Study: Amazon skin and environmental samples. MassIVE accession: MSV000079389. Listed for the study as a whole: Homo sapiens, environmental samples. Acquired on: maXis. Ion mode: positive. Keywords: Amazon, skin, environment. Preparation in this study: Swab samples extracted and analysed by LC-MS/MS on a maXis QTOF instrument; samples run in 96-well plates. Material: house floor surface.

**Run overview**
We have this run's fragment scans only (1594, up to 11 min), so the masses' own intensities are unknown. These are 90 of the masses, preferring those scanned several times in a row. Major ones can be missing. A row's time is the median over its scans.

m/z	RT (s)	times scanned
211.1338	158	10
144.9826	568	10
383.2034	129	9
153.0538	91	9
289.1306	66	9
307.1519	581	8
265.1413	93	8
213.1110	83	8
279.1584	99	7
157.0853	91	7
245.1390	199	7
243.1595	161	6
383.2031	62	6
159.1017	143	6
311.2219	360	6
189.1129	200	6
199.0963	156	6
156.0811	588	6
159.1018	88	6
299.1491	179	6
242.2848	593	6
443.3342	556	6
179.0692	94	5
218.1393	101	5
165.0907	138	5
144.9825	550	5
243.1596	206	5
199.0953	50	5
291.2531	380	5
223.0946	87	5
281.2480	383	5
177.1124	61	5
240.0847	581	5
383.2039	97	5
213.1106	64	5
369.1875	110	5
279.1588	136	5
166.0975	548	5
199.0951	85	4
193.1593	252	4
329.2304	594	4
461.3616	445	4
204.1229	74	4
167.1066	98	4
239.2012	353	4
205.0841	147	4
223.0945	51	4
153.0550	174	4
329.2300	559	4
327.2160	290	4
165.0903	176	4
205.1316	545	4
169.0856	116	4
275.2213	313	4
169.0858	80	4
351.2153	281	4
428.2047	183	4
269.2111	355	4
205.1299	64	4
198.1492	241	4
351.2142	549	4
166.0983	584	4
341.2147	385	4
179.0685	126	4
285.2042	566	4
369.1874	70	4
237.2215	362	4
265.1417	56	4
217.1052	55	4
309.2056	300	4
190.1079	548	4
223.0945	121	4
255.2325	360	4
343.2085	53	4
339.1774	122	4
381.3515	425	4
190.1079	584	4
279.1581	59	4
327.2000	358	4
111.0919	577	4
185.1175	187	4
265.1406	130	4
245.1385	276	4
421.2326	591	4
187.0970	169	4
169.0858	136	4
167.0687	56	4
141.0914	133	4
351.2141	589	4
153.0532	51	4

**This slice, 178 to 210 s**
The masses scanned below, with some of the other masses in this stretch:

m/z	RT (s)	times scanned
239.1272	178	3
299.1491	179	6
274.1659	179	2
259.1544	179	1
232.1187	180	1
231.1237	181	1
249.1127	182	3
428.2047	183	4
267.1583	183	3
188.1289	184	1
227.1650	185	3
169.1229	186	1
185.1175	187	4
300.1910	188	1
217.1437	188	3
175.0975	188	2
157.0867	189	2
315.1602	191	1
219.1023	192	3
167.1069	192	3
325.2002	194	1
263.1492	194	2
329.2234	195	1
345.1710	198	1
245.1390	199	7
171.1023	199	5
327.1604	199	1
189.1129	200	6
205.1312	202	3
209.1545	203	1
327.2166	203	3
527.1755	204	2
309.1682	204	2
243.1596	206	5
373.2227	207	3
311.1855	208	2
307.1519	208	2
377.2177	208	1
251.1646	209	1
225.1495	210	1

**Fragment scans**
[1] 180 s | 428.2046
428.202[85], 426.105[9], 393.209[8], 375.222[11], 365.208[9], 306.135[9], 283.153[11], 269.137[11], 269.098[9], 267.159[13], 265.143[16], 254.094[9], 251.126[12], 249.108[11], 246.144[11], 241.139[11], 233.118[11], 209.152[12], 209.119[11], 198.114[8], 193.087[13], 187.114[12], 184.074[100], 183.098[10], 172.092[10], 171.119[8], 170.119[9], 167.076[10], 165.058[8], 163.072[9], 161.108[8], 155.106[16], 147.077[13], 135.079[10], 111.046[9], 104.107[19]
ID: Low-mass fragments fit 104.107 C5H14NO+. Commonly read as 104.107 (choline), though other structures fit. No confident formula. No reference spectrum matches.

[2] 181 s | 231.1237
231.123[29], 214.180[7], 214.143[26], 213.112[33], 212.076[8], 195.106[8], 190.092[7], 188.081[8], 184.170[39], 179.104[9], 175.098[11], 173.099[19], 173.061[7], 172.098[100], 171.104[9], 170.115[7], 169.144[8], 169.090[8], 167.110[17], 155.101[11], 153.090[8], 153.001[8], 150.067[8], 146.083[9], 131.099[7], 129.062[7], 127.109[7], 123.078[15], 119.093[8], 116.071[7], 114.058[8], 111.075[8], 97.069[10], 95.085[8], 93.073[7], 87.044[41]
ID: Mass differences fit H2O to 213.112. Best ion formula, uncertain: C11H19O5+. This scan alone may not settle the call. Some main peaks are unassigned, so the spectrum may be mixed.

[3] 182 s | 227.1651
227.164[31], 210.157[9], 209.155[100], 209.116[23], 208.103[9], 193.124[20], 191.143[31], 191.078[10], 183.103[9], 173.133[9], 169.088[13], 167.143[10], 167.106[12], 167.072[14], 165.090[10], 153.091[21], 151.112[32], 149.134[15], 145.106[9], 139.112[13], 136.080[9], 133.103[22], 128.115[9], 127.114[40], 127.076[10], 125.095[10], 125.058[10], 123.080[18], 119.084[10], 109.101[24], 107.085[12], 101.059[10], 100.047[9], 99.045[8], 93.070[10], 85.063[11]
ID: Mass differences fit H2O to 209.155, 2 H2O to 191.143. C13H23O3+; most likely C13H22O3 as [M+H]+. No structure assigned.

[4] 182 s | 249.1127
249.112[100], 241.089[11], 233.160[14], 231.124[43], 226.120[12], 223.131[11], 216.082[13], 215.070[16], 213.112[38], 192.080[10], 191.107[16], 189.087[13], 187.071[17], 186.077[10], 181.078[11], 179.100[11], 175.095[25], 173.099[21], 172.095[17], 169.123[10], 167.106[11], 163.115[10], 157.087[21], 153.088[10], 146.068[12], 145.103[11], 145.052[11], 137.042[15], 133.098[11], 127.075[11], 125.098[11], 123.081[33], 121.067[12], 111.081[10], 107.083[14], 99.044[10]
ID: Best ion formula, uncertain: C14H17O4+.

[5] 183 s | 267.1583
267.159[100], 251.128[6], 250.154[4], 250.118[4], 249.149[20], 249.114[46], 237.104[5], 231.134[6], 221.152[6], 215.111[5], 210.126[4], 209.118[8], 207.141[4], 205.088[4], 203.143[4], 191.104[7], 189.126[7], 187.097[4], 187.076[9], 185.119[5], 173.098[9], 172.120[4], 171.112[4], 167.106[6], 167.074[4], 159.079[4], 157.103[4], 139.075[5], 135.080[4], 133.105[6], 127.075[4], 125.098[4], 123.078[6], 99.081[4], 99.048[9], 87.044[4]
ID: Mass differences fit CH2O2 to 221.152. Best ion formula, uncertain: C15H23O4+. This scan alone may not settle the call.

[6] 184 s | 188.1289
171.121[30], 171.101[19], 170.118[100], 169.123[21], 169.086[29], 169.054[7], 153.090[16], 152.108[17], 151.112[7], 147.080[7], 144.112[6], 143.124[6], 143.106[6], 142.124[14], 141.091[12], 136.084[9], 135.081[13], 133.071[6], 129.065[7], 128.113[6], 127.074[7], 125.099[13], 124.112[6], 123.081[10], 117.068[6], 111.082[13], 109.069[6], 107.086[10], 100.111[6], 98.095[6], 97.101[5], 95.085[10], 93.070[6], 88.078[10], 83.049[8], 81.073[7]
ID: Mass differences fit NH3 to 171.101, H2O to 170.118, 2 H2O to 152.108, CH2O2 to 142.124. C9H18NO3+; most likely C9H17NO3 as [M+H]+. No structure assigned. Confidence 0.87.
Possible structures for C9H17NO3 [M+H]+ (probability):
8-amino-7-oxononanoic acid, CC(N)C(=O)CCCCCC(=O)O 20%
3-(2-amino-2-oxoethyl)-5-methylhexanoic acid, CC(C)CC(CC(N)=O)CC(=O)O 11%
9-amino-9-oxononanoic acid, NC(=O)CCCCCCCC(=O)O 8%
not listed 61%

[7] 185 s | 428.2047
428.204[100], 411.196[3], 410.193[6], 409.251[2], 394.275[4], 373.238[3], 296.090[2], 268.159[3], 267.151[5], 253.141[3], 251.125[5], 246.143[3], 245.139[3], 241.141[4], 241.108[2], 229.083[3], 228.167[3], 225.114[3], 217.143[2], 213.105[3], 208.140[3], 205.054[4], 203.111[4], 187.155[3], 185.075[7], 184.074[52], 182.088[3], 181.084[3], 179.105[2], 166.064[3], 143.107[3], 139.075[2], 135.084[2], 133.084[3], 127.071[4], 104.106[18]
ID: Mass differences fit H2O to 410.193. A weak lead: LPC 9:1;O2, C17H34NO9P, [M+H]+. Confidence 0.69.

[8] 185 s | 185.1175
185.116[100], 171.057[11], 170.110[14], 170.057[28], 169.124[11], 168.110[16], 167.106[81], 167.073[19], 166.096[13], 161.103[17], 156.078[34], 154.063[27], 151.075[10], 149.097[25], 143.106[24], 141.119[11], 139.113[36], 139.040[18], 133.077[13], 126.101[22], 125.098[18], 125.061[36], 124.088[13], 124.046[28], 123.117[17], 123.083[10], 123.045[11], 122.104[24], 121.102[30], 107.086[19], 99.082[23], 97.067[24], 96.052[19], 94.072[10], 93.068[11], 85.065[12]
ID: Mass differences fit H2O to 167.106, 2 H2O to 149.097, CH2O2 to 139.113, CH2O2 + H2O to 121.102. C10H17O3+; most likely C10H16O3 as [M+H]+. No structure assigned.

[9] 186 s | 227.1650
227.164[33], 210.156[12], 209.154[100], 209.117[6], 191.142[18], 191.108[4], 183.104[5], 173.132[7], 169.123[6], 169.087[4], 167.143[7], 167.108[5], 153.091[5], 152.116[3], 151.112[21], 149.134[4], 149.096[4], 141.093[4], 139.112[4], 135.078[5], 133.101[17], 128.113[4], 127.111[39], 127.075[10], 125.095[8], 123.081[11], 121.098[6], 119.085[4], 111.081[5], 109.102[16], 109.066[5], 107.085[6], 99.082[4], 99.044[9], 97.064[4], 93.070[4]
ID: Ion formula C13H23O3+; adduct and structure open. Confidence 1.00.

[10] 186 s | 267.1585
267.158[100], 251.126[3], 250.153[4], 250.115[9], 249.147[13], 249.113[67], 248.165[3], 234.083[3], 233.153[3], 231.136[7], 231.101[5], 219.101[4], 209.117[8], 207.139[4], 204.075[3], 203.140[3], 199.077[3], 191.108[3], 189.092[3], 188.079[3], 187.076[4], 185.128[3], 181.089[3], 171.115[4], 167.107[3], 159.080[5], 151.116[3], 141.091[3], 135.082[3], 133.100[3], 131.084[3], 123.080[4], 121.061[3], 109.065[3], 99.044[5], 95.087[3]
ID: Mass differences fit H2O to 249.147. Best ion formula, uncertain: C15H23O4+.

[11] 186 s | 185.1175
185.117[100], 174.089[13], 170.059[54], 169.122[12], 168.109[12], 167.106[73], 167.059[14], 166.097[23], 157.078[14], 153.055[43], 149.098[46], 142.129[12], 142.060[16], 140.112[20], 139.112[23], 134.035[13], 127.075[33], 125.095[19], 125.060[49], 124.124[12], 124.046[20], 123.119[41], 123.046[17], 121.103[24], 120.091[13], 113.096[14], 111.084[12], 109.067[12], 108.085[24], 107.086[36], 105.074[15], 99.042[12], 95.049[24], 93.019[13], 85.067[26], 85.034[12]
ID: Mass differences fit H2O to 167.106, CH2O2 to 139.112, C2H4O2 to 125.095. C10H17O3+; most likely C10H16O3 as [M+H]+. No structure assigned.

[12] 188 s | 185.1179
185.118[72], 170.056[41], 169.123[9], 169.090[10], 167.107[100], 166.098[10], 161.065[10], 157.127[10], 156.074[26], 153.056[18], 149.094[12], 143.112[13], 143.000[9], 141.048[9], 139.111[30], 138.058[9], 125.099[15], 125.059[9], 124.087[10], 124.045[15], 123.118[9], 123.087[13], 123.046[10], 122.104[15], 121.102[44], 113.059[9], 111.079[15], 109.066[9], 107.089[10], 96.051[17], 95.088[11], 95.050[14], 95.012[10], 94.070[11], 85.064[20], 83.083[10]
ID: Mass differences fit H2O to 167.107, CH2O2 + H2O to 121.102. C10H17O3+; most likely C10H16O3 as [M+H]+. No structure assigned.

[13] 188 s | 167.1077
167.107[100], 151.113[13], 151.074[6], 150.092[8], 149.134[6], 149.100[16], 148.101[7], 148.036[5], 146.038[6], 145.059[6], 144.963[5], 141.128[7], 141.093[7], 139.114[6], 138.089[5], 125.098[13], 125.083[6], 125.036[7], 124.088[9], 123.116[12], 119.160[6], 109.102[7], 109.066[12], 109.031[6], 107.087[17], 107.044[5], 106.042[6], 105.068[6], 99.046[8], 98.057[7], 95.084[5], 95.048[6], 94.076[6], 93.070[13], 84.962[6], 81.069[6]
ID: Mass differences fit C2H4O2 to 107.087, C5H8 to 99.046. Best ion formula, uncertain: C10H15O2+. This scan alone may not settle the call.

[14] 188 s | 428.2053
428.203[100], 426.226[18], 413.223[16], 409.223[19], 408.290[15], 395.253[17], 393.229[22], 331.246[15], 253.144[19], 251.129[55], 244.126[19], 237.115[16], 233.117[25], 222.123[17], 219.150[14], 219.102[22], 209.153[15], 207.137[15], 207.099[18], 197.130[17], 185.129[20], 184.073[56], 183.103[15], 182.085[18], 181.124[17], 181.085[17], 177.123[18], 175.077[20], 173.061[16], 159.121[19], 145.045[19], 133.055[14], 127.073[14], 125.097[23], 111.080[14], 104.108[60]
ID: Low-mass fragments fit 125.097 C8H13O+, 104.108 C5H14NO+. Commonly read as 104.108 (choline), though other structures fit. No confident formula. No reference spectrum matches.

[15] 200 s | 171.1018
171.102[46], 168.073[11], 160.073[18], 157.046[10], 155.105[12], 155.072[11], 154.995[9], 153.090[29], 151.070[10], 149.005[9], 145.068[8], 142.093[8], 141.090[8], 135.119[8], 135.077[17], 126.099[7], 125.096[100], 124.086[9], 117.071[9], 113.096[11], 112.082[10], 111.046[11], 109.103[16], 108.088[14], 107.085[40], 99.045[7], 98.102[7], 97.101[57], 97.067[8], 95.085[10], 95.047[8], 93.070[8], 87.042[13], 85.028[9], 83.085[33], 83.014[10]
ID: Ion formula C9H15O3+; adduct and structure open. Confidence 1.00.

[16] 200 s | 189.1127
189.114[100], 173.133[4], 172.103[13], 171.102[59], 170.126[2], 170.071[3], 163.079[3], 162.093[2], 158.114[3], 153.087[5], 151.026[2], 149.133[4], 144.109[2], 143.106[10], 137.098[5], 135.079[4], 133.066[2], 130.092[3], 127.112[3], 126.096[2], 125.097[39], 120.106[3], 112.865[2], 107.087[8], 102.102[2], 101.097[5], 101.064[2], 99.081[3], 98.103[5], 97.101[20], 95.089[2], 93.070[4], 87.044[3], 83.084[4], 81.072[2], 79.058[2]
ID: Formula C9H16O4, ion [M+H]+. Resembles Azelaic acid (O=C(O)CCCCCCCC(=O)O) but not peak for peak; possibly an isomer.

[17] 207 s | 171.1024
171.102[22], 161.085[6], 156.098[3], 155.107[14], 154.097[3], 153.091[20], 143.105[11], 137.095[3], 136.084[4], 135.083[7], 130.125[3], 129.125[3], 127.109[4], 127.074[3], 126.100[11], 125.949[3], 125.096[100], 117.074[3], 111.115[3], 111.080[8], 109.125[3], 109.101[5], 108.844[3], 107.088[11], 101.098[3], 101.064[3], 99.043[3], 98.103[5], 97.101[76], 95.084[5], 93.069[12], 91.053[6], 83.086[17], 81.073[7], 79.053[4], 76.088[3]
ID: Ion formula C9H15O3+; adduct and structure open. Confidence 0.98.

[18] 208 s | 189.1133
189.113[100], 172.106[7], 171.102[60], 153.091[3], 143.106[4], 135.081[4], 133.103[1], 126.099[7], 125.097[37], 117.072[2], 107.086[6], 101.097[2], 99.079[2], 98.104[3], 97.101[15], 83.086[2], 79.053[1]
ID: Level 2: Azelaic acid | C9H16O4 | [M+H]+ | O=C(O)CCCCCCCC(=O)O. (Lipids and lipid-like molecules > Fatty Acyls)

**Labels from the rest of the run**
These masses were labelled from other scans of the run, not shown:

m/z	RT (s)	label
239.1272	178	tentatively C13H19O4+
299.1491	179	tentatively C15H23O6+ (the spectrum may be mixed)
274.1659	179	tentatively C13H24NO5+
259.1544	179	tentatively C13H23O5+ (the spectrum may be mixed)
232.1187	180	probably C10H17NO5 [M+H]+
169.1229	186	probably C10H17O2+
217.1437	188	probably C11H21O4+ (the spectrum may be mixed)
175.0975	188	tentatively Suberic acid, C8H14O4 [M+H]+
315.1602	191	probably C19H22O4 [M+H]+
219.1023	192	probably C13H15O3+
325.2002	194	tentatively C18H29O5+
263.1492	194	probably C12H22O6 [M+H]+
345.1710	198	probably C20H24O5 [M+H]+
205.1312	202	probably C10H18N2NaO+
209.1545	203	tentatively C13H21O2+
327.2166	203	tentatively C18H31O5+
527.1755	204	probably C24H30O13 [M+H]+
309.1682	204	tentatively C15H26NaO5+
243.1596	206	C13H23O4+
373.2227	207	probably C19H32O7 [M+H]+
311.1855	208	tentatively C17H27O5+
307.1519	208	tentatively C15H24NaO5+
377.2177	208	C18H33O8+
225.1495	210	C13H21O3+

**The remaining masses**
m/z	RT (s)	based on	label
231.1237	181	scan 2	tentatively C11H19O5+ (the spectrum may be mixed)
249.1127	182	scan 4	tentatively C14H17O4+
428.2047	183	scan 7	tentatively LPC 9:1;O2, C17H34NO9P [M+H]+
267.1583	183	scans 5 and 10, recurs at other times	tentatively C15H23O4+ (perhaps background, or a peak's tail)
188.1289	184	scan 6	probably C9H17NO3 [M+H]+
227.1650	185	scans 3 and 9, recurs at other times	probably C13H22O3 [M+H]+ (perhaps background, or a peak's tail)
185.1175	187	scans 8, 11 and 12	probably C10H16O3 [M+H]+
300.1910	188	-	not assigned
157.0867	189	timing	probably [M+H-H2O]+ of the molecule that gives 175.0975 (tentatively Suberic acid)
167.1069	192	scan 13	tentatively C10H15O2+
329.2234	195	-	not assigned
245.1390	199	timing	probably [M+H-H2O]+ of the molecule that gives 263.1492 (C12H22O6)
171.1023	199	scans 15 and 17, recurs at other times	C9H15O3+ (perhaps background, or a peak's tail)
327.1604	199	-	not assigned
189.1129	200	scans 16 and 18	putatively Azelaic acid, C9H16O4 [M+H]+
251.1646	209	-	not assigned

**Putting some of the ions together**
- At 188 s, 2 masses probably come from one molecule, tentatively Suberic acid (C8H14O4): 175.0975 [M+H]+ and 157.0867 [M+H-H2O]+.
- At 194 s, 2 masses probably come from one molecule, C12H22O6: 263.1492 [M+H]+ and 245.1390 [M+H-H2O]+.